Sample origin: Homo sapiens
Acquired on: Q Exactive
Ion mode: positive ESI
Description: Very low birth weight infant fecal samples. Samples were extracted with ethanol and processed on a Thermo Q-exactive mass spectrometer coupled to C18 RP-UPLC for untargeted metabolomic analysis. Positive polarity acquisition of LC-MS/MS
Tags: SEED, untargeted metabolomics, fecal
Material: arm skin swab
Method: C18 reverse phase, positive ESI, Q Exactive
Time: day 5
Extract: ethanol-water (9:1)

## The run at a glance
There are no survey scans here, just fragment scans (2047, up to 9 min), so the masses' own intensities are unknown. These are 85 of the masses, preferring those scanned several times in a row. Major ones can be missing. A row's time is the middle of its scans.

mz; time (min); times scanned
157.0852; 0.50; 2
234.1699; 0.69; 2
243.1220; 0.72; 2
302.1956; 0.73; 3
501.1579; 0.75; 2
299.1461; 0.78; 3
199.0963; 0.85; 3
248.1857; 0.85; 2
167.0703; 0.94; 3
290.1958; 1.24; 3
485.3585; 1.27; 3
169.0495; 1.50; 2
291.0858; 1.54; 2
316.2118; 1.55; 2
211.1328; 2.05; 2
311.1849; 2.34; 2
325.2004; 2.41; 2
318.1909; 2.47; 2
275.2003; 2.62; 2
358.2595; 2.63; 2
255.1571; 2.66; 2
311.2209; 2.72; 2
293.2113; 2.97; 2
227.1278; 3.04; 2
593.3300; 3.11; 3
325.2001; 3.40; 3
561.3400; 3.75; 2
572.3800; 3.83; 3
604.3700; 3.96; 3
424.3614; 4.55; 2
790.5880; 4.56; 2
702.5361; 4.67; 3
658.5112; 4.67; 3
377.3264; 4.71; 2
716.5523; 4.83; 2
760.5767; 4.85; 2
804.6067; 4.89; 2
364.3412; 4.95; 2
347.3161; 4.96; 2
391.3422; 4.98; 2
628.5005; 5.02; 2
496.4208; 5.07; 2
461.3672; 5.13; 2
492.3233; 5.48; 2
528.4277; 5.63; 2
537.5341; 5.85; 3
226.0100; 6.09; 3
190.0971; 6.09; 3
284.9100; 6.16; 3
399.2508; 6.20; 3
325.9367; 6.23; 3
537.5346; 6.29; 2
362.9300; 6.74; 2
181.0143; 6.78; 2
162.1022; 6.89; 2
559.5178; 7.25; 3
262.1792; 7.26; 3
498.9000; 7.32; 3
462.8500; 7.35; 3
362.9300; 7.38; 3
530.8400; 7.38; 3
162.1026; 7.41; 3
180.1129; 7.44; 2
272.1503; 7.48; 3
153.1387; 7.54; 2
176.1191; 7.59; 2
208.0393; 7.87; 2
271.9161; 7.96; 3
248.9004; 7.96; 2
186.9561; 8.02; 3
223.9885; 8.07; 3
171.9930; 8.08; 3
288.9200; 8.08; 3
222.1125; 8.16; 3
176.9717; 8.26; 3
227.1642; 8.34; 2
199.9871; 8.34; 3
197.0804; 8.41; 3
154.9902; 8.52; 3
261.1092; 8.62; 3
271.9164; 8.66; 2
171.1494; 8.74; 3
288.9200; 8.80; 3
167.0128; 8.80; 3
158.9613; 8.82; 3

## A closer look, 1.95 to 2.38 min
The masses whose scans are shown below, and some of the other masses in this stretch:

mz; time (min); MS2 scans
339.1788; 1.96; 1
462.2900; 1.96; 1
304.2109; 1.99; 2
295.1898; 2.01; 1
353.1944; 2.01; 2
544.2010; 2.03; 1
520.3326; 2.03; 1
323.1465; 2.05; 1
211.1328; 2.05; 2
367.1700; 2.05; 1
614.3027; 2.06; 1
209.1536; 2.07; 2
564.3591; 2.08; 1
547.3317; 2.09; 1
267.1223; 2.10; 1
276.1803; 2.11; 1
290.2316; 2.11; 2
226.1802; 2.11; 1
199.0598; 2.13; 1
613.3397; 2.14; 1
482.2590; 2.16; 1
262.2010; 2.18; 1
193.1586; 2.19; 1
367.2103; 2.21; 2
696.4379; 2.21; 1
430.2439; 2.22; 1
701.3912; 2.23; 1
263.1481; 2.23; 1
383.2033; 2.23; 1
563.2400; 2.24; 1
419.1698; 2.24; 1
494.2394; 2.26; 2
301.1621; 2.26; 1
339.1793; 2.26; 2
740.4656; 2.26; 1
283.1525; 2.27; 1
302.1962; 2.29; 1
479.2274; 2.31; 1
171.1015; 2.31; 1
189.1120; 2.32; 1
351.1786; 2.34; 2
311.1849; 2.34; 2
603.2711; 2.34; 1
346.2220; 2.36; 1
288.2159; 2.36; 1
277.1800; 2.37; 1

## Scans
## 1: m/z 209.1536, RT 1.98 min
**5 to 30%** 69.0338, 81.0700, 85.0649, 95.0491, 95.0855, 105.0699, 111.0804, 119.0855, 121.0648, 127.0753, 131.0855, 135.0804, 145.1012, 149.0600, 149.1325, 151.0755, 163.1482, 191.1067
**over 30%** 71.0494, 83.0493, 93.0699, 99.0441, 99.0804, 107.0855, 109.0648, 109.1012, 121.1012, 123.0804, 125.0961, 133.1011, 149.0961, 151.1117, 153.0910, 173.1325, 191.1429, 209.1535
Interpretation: Ion formula C13H21O2+; adduct and structure open.
Fragment ions: 209.1535 precursor | 191.1429 C13H19O+ (loss of H2O) | 173.1325 C13H17+ (loss of 2 H2O) | 163.1482 C12H19+ (loss of CH2O2) | 153.0910 C9H13O2+ (loss of C4H8) | 151.1117 C10H15O+ (loss of C3H6O) | 151.0755 C9H11O2+ (loss of C4H10) | 149.1325 C11H17+ (loss of C2H4O2) | 149.0961 C10H13O+ (loss of C3H8O) | 145.1012 C11H13+ | 135.0804 C9H11O+ (loss of C4H10O) | 133.1011 C10H13+ (loss of C3H8O2) | 131.0855 C10H11+ | 127.0753 C7H11O2+ (loss of C6H10) | 121.0648 C8H9O+ (loss of C5H12O) | 119.0855 C9H11+ (loss of C4H10O2) | 111.0804 C7H11O+ (loss of C6H10O) | 109.1012 C8H13+ | 109.0648 C7H9O+ | 107.0855 C8H11+ | 105.0699 C8H9+ | 99.0804 C6H11O+ | 99.0441 C5H7O2+ | 95.0855 C7H11+ | 95.0491 C6H7O+ | 93.0699 C7H9+ | 85.0649 C5H9O+ | 83.0493 C5H7O+ | 81.0700 C6H9+ | 71.0494 C4H7O+ | 69.0338 C4H5O+

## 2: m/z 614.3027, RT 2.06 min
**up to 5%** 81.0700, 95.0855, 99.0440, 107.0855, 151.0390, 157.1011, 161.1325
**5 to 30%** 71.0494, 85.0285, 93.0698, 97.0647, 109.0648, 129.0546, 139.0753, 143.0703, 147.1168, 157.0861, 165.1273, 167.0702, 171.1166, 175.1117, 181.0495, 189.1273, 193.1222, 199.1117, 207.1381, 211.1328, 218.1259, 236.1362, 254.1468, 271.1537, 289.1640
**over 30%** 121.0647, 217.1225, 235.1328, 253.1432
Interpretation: Ion C26H48NO15+, likely [M+NH4]+ of C26H44O15; structure open. Likely class: Fatty Acyls.
Fragment ions: 289.1640 C14H25O6+ | 271.1537 C14H23O5+ | 253.1432 C14H21O4+ | 235.1328 C14H19O3+ | 217.1225 C14H17O2+ | 211.1328 C12H19O3+ | 207.1381 C13H19O2+ | 199.1117 C14H15O+ | 193.1222 C12H17O2+ | 189.1273 C13H17O+ | 181.0495 C9H9O4+ | 175.1117 C12H15O+ | 171.1166 C13H15+ | 167.0702 C9H11O3+ | 165.1273 C11H17O+ | 161.1325 C12H17+ | 157.1011 C12H13+ | 157.0861 C8H13O3+ | 151.0390 C8H7O3+ | 147.1168 C11H15+ | 143.0703 C7H11O3+ | 139.0753 C8H11O2+ | 129.0546 C6H9O3+ | 121.0647 C8H9O+ | 109.0648 C7H9O+ | 107.0855 C8H11+ | 99.0440 C5H7O2+ | 97.0647 C6H9O+ | 95.0855 C7H11+ | 93.0698 C7H9+ | 85.0285 C4H5O2+ | 81.0700 C6H9+ | 71.0494 C4H7O+

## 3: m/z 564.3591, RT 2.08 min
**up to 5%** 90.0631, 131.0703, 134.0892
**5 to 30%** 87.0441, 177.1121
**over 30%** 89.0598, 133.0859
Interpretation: Neutral formula C24H50O13 ([M+NH4]+); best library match dodecaethylene glycol, SMILES OCCOCCOCCOCCOCCOCCOCCOCCOCCOCCOCCOCCO. Belongs to Organic oxygen compounds > Organooxygen compounds.
Fragment ions: 177.1121 C8H17O4+ from *CCOCCOCCOCCO | 133.0859 C6H13O3+ from *CCOCCOCCO | 131.0703 C6H11O3+ | 89.0598 C4H9O2+ from *CCOCCO | 87.0441 C4H7O2+

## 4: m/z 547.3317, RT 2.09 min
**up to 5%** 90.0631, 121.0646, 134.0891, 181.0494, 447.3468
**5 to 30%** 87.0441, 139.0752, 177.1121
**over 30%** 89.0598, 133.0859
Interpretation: Comes out with scan 3, and together they fit one molecule, C24H50O13, as [M+NH4]+ there and [M+H]+ here. Likely dodecaethylene glycol, OCCOCCOCCOCCOCCOCCOCCOCCOCCOCCOCCOCCO (C24H50O13, [M+H]+). Likely class: Organooxygen compounds.
Chance of each structure for C24H50O13 [M+H]+: dodecaethylene glycol, OCCOCCOCCOCCOCCOCCOCCOCCOCCOCCOCCOCCO: 82% | not listed: 18%
Fragment ions: 177.1121 C8H17O4+ from *CCOCCOCCOCCO | 139.0752 C8H11O2+ | 133.0859 C6H13O3+ from *CCOCCOCCO | 121.0646 C8H9O+ | 89.0598 C4H9O2+ from *CCOCCO | 87.0441 C4H7O2+

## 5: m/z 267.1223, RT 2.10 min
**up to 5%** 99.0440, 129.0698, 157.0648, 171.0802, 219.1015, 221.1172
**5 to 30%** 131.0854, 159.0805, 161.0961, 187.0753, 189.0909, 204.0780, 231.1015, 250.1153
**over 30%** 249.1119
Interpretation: Ion C14H19O5+, likely [M+H]+ of C14H18O5; structure open.
Fragment ions: 249.1119 C14H17O4+ (loss of H2O) | 231.1015 C14H15O3+ (loss of 2 H2O) | 219.1015 C13H15O3+ (loss of CH4O2) | 189.0909 C12H13O2+ (loss of C2H6O3) | 187.0753 C12H11O2+ | 161.0961 C11H13O+ | 159.0805 C11H11O+ | 131.0854 C10H11+ | 129.0698 C10H9+ | 99.0440 C5H7O2+

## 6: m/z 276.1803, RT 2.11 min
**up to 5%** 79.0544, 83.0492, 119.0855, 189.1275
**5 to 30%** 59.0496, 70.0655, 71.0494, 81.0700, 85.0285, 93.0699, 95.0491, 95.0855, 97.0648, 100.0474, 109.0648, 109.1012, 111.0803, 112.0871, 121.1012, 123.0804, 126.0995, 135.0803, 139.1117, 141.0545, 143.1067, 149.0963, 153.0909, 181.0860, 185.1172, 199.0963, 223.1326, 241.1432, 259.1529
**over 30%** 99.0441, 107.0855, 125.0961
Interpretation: Ion formula C13H26NO5+; adduct and structure open.
Fragment ions: 259.1529 C13H23O5+ (loss of NH3) | 241.1432 C13H21O4+ (loss of H2O + NH3) | 223.1326 C13H19O3+ (loss of 2 H2O + NH3) | 199.0963 C10H15O4+ | 185.1172 C10H17O3+ (loss of C3H9NO2) | 181.0860 C10H13O3+ | 149.0963 C10H13O+ | 143.1067 C8H15O2+ | 141.0545 C7H9O3+ | 139.1117 C9H15O+ | 135.0803 C9H11O+ | 119.0855 C9H11+ | 111.0803 C7H11O+ | 109.1012 C8H13+ | 109.0648 C7H9O+ | 107.0855 C8H11+ | 99.0441 C5H7O2+ | 97.0648 C6H9O+ | 95.0855 C7H11+ | 95.0491 C6H7O+ | 93.0699 C7H9+ | 85.0285 C4H5O2+ | 83.0492 C5H7O+ | 81.0700 C6H9+ | 79.0544 C6H7+ | 71.0494 C4H7O+ | 59.0496 C3H7O+

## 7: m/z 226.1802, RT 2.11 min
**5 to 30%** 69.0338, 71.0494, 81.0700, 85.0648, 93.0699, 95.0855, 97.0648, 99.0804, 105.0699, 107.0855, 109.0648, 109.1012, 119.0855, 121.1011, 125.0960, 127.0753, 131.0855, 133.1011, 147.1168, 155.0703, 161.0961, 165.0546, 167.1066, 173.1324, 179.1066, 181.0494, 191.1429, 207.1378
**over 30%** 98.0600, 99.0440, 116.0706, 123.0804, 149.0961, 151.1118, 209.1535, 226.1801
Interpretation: Ion formula C13H24NO2+; adduct and structure open.
Fragment ions: 226.1801 precursor | 209.1535 C13H21O2+ (loss of NH3) | 191.1429 C13H19O+ (loss of H2O + NH3) | 173.1324 C13H17+ (loss of 2 H2O + NH3) | 167.1066 C10H15O2+ (loss of C3H9N) | 151.1118 C10H15O+ (loss of C3H9NO) | 149.0961 C10H13O+ | 147.1168 C11H15+ | 133.1011 C10H13+ | 131.0855 C10H11+ | 127.0753 C7H11O2+ (loss of C6H13N) | 119.0855 C9H11+ | 109.1012 C8H13+ | 109.0648 C7H9O+ | 107.0855 C8H11+ | 105.0699 C8H9+ | 99.0804 C6H11O+ | 99.0440 C5H7O2+ | 97.0648 C6H9O+ | 95.0855 C7H11+ | 93.0699 C7H9+ | 85.0648 C5H9O+ | 81.0700 C6H9+ | 71.0494 C4H7O+ | 69.0338 C4H5O+

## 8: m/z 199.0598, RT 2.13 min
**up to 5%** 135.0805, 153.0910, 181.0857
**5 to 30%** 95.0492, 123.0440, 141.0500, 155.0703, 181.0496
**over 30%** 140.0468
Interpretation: Putatively Syringic acid (C9H10O5, [M+H]+): Oc1c(OC)cc(C(=O)O)cc1OC. (Benzenoids / Benzene and substituted derivatives).
Fragment ions: 181.0496 C9H9O4+ (loss of H2O) | 155.0703 C8H11O3+ (loss of CO2) | 140.0468 C7H8O3+• | 123.0440 C7H7O2+ (loss of C2H4O3) | 95.0492 C6H7O+

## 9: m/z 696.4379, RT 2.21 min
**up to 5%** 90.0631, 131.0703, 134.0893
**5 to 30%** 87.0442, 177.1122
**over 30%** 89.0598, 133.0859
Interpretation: Likely HO-PEG15-OH, OCCOCCOCCOCCOCCOCCOCCOCCOCCOCCOCCOCCOCCOCCOCCO (C30H62O16, [M+NH4]+). Likely class: Organooxygen compounds.
Chance of each structure for C30H62O16 [M+NH4]+: HO-PEG15-OH, OCCOCCOCCOCCOCCOCCOCCOCCOCCOCCOCCOCCOCCOCCOCCO: 89% | not listed: 11%
Fragment ions: 177.1122 C8H17O4+ from *CCOCCOCCOCCO | 133.0859 C6H13O3+ from *CCOCCOCCO | 131.0703 C6H11O3+ | 89.0598 C4H9O2+ from *CCOCCO | 87.0442 C4H7O2+

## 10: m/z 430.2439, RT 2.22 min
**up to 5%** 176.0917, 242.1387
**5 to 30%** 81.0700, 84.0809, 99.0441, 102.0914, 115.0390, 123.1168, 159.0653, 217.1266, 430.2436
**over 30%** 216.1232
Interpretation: Likely COC(=O)CCC(=O)OCCN1C(C)(C)CC(OC(=O)CCC(=O)OC)CC1(C)C (C21H35NO8, [M+H]+). Likely class: Carboxylic acids and derivatives.
Chance of each structure for C21H35NO8 [M+H]+: COC(=O)CCC(=O)OCCN1C(C)(C)CC(OC(=O)CCC(=O)OC)CC1(C)C: 78% | not listed: 22%
Fragment ions: 430.2436 precursor | 242.1387 C12H20NO4+ | 216.1232 C10H18NO4+ | 176.0917 C7H14NO4+ | 159.0653 C7H11O4+ from *CCOC(=O)CCC(=O)OC | 123.1168 C9H15+ | 115.0390 C5H7O3+ from *C(=O)CCC(=O)OC | 102.0914 C5H12NO+ | 99.0441 C5H7O2+ | 84.0809 C5H10N+ tetrahydropyridinium (piperidine type) | 81.0700 C6H9+

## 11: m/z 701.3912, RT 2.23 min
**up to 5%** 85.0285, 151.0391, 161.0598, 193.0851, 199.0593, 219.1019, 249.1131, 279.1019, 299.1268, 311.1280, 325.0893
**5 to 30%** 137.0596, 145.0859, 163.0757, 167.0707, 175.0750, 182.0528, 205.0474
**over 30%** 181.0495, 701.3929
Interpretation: Elutes with scan 9, and the two masses fit one molecule, C30H62O16, as [M+NH4]+ there and [M+Na]+ here. Likely HO-PEG15-OH, OCCOCCOCCOCCOCCOCCOCCOCCOCCOCCOCCOCCOCCOCCOCCO (C30H62O16, [M+Na]+). Likely class: Organooxygen compounds. This ion alone may not settle the call.
Fragment ions: 701.3929 precursor | 249.1131 C14H17O4+ | 193.0851 C11H13O3+ | 181.0495 C9H9O4+ | 175.0750 C11H11O2+ | 167.0707 C9H11O3+ | 163.0757 C10H11O2+ | 161.0598 C10H9O2+ | 145.0859 C7H13O3+ | 137.0596 C8H9O2+ | 85.0285 C4H5O2+

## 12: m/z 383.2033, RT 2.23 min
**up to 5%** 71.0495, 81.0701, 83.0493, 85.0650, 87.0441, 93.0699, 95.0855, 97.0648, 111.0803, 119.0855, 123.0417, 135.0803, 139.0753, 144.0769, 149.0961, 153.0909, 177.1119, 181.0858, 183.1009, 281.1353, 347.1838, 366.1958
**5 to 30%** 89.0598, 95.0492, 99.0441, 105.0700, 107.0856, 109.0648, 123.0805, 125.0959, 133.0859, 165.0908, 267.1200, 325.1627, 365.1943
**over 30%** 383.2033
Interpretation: Tentative composition C18H32NaO7+. This scan alone may not settle the call.
Fragment ions: 383.2033 precursor | 365.1943 C18H30NaO6+ (loss of H2O) | 281.1353 C13H22NaO5+ | 267.1200 C12H20NaO5+ | 183.1009 C10H15O3+ | 181.0858 C10H13O3+ | 177.1119 C8H17O4+ | 165.0908 C10H13O2+ | 153.0909 C9H13O2+ | 149.0961 C10H13O+ | 139.0753 C8H11O2+ | 135.0803 C9H11O+ | 133.0859 C6H13O3+ | 123.0417 C5H8NaO2+ | 119.0855 C9H11+ | 111.0803 C7H11O+ | 109.0648 C7H9O+ | 107.0856 C8H11+ | 105.0700 C8H9+ | 99.0441 C5H7O2+ | 97.0648 C6H9O+ | 95.0855 C7H11+ | 95.0492 C6H7O+ | 93.0699 C7H9+ | 89.0598 C4H9O2+ | 87.0441 C4H7O2+ | 85.0650 C5H9O+ | 83.0493 C5H7O+ | 81.0701 C6H9+ | 71.0495 C4H7O+

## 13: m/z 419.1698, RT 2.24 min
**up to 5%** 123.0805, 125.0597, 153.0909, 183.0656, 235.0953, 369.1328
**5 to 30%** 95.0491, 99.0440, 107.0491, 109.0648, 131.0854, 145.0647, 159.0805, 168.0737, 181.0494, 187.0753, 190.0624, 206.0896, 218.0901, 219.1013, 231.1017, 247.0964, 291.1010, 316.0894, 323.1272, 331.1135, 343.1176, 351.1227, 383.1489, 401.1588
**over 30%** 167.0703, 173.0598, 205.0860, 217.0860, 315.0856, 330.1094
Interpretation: Tentatively syringaresinol, COc1cc(C2OCC3C(c4cc(OC)c(O)c(OC)c4)OCC23)cc(OC)c1O (C22H26O8, [M+H]+).
Chance of each structure for C22H26O8 [M+H]+: syringaresinol, COc1cc(C2OCC3C(c4cc(OC)c(O)c(OC)c4)OCC23)cc(OC)c1O: 65% | not listed: 35%
Fragment ions: 401.1588 C22H25O7+ (loss of H2O) | 383.1489 C22H23O6+ (loss of 2 H2O) | 369.1328 C21H21O6+ | 351.1227 C21H19O5+ | 343.1176 C19H19O6+ (loss of C3H8O2) | 330.1094 C18H18O6+• | 323.1272 C20H19O4+ | 315.0856 C17H15O6+ | 291.1010 C19H15O3+ | 247.0964 C14H15O4+ | 235.0953 C13H15O4+ | 231.1017 C14H15O3+ | 219.1013 C13H15O3+ | 217.0860 C13H13O3+ | 205.0860 C12H13O3+ | 187.0753 C12H11O2+ | 183.0656 C9H11O4+ | 181.0494 C9H9O4+ | 173.0598 C11H9O2+ | 167.0703 C9H11O3+ | 159.0805 C11H11O+ | 153.0909 C9H13O2+ | 145.0647 C10H9O+ | 131.0854 C10H11+ | 125.0597 C7H9O2+ | 109.0648 C7H9O+ | 107.0491 C7H7O+ | 99.0440 C5H7O2+ | 95.0491 C6H7O+

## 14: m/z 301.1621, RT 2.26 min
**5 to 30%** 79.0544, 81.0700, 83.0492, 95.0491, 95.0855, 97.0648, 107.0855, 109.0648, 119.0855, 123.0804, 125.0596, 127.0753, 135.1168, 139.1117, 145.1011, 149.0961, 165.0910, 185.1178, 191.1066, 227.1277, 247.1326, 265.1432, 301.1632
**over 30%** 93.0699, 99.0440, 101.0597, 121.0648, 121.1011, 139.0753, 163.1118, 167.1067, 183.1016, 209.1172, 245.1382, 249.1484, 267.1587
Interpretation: Ion formula C15H25O6+; adduct and structure open.
Fragment ions: 301.1632 precursor | 265.1432 C15H21O4+ (loss of 2 H2O) | 247.1326 C15H19O3+ (loss of 3 H2O) | 245.1382 C12H21O5+ (loss of C3H4O) | 227.1277 C12H19O4+ (loss of C3H6O2) | 209.1172 C12H17O3+ (loss of C3H8O3) | 191.1066 C12H15O2+ | 185.1178 C10H17O3+ | 183.1016 C10H15O3+ | 167.1067 C10H15O2+ | 165.0910 C10H13O2+ | 163.1118 C11H15O+ | 149.0961 C10H13O+ | 145.1011 C11H13+ | 139.1117 C9H15O+ | 139.0753 C8H11O2+ | 135.1168 C10H15+ | 127.0753 C7H11O2+ | 125.0596 C7H9O2+ | 121.0648 C8H9O+ | 119.0855 C9H11+ | 109.0648 C7H9O+ | 107.0855 C8H11+ | 101.0597 C5H9O2+ | 99.0440 C5H7O2+ | 97.0648 C6H9O+ | 95.0855 C7H11+ | 95.0491 C6H7O+ | 93.0699 C7H9+ | 83.0492 C5H7O+ | 81.0700 C6H9+ | 79.0544 C6H7+

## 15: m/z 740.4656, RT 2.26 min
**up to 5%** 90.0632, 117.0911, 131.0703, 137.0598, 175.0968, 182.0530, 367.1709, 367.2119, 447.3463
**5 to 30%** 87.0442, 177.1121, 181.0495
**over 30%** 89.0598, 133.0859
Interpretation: Likely HO-PEG16-OH, OCCOCCOCCOCCOCCOCCOCCOCCOCCOCCOCCOCCOCCOCCOCCOCCO (C32H66O17, [M+NH4]+). Likely class: Organooxygen compounds.
Chance of each structure for C32H66O17 [M+NH4]+: HO-PEG16-OH, OCCOCCOCCOCCOCCOCCOCCOCCOCCOCCOCCOCCOCCOCCOCCOCCO: 83% | not listed: 17%
Fragment ions: 367.2119 C20H31O6+ | 181.0495 C9H9O4+ | 177.1121 C8H17O4+ from *CCOCCOCCOCCO | 133.0859 C6H13O3+ from *CCOCCOCCO | 131.0703 C6H11O3+ | 89.0598 C4H9O2+ from *CCOCCO | 87.0442 C4H7O2+

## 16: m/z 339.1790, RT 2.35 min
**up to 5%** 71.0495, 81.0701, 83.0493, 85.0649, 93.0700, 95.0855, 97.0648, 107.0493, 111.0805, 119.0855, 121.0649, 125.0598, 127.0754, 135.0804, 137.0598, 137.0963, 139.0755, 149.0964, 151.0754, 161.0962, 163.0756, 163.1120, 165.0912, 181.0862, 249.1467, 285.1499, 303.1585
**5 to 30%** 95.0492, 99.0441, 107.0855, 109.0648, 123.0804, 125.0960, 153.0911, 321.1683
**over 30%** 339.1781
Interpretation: Tentative composition C18H27O6+. This scan alone may not settle the call.
Fragment ions: 339.1781 precursor | 321.1683 C18H25O5+ (loss of H2O) | 303.1585 C18H23O4+ (loss of 2 H2O) | 285.1499 C18H21O3+ (loss of 3 H2O) | 181.0862 C10H13O3+ | 165.0912 C10H13O2+ | 163.1120 C11H15O+ | 163.0756 C10H11O2+ | 161.0962 C11H13O+ | 153.0911 C9H13O2+ | 151.0754 C9H11O2+ | 149.0964 C10H13O+ | 139.0755 C8H11O2+ | 137.0963 C9H13O+ | 137.0598 C8H9O2+ | 135.0804 C9H11O+ | 127.0754 C7H11O2+ | 125.0598 C7H9O2+ | 121.0649 C8H9O+ | 119.0855 C9H11+ | 111.0805 C7H11O+ | 109.0648 C7H9O+ | 107.0855 C8H11+ | 107.0493 C7H7O+ | 99.0441 C5H7O2+ | 97.0648 C6H9O+ | 95.0855 C7H11+ | 95.0492 C6H7O+ | 93.0700 C7H9+ | 85.0649 C5H9O+ | 83.0493 C5H7O+ | 81.0701 C6H9+ | 71.0495 C4H7O+

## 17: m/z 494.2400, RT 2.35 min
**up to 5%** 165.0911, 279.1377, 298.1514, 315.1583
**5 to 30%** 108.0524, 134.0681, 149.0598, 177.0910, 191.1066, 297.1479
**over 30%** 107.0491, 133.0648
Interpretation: Neutral formula C25H32O9 ([M+NH4]+); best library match 1,7-bis(4-hydroxyphenyl)-5-[(2R,3R,4S,5S,6R)-3,4,5-trihydroxy-6-(hydroxymethyl)oxan-2-yl]oxyheptan-3-one, SMILES O=C(CCc1ccc(O)cc1)CC(CCc1ccc(O)cc1)OC1OC(CO)C(O)C(O)C1O. No standard was run, so an isomer is possible. Belongs to Phenylpropanoids and polyketides / Diarylheptanoids.
Fragment ions: 315.1583 C19H23O4+ | 297.1479 C19H21O3+ | 191.1066 C12H15O2+ | 177.0910 C11H13O2+ | 165.0911 C10H13O2+ | 149.0598 C9H9O2+ | 133.0648 C9H9O+ | 107.0491 C7H7O+

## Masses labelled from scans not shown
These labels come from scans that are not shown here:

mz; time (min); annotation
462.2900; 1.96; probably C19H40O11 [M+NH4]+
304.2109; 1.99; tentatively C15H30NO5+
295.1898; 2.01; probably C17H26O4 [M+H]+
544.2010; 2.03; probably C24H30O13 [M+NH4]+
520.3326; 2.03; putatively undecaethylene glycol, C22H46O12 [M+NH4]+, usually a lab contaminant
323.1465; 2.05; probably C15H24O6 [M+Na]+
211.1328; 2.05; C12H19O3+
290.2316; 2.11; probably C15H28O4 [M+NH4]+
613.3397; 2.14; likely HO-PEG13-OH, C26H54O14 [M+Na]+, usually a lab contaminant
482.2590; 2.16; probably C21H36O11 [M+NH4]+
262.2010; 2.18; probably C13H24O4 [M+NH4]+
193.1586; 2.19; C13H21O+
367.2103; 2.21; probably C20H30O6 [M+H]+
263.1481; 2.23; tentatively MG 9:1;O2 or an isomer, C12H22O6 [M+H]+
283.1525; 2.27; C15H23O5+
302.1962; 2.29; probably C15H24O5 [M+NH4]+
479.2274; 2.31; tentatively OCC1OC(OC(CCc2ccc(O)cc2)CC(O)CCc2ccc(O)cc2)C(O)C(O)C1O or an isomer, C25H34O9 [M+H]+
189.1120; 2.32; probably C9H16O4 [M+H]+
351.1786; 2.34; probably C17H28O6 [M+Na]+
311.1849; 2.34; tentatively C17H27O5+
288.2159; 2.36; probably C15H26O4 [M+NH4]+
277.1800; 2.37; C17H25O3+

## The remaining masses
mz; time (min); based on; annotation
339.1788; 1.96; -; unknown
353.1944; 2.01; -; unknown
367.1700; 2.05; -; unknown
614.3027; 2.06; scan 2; probably C26H44O15 [M+NH4]+
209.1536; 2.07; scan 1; C13H21O2+
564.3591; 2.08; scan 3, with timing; probably [M+NH4]+ of the molecule that gives 547.3317 (likely dodecaethylene glycol), usually a lab contaminant
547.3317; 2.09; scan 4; likely dodecaethylene glycol, C24H50O13 [M+H]+, usually a lab contaminant
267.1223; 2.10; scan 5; probably C14H18O5 [M+H]+
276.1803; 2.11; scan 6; C13H26NO5+
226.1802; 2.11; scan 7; C13H24NO2+
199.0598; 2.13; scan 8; putatively Syringic acid, C9H10O5 [M+H]+
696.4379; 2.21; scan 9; likely HO-PEG15-OH, C30H62O16 [M+NH4]+, usually a lab contaminant
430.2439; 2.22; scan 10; likely COC(=O)CCC(=O)OCCN1C(C)(C)CC(OC(=O)CCC(=O)OC)CC1(C)C, C21H35NO8 [M+H]+, usually a lab contaminant
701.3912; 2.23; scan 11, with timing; probably [M+Na]+ of the molecule that gives 696.4379 (likely HO-PEG15-OH), usually a lab contaminant
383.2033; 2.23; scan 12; tentatively C18H32NaO7+
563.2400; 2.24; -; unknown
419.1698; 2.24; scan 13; tentatively syringaresinol, C22H26O8 [M+H]+
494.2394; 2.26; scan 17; putatively 1,7-bis(4-hydroxyphenyl)-5-[(2R,3R,4S,5S,6R)-3,4,5-trihydroxy-6-(hydroxymethyl)oxan-2-yl]oxyheptan-3-one or an isomer, C25H32O9 [M+NH4]+
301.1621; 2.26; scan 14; C15H25O6+
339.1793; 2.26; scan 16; tentatively C18H27O6+
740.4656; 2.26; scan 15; likely HO-PEG16-OH, C32H66O17 [M+NH4]+, usually a lab contaminant
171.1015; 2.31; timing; probably [M+H-H2O]+ of the molecule that gives 189.1120 (C9H16O4)
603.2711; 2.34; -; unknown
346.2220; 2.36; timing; probably [M+NH4]+ of the molecule that gives 351.1786 (C17H28O6)

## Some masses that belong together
- At 2.09 min, 2 masses probably come from one molecule, likely dodecaethylene glycol (C24H50O13), usually a lab contaminant: 547.3317 [M+H]+ and 564.3591 [M+NH4]+.
- At 2.21 min, 2 masses probably come from one molecule, likely HO-PEG15-OH (C30H62O16), usually a lab contaminant: 696.4379 [M+NH4]+ and 701.3912 [M+Na]+.
- At 2.32 min, 2 masses probably come from one molecule, C9H16O4: 189.1120 [M+H]+ and 171.1015 [M+H-H2O]+.
- At 2.34 min, 2 masses probably come from one molecule, C17H28O6: 351.1786 [M+Na]+ and 346.2220 [M+NH4]+.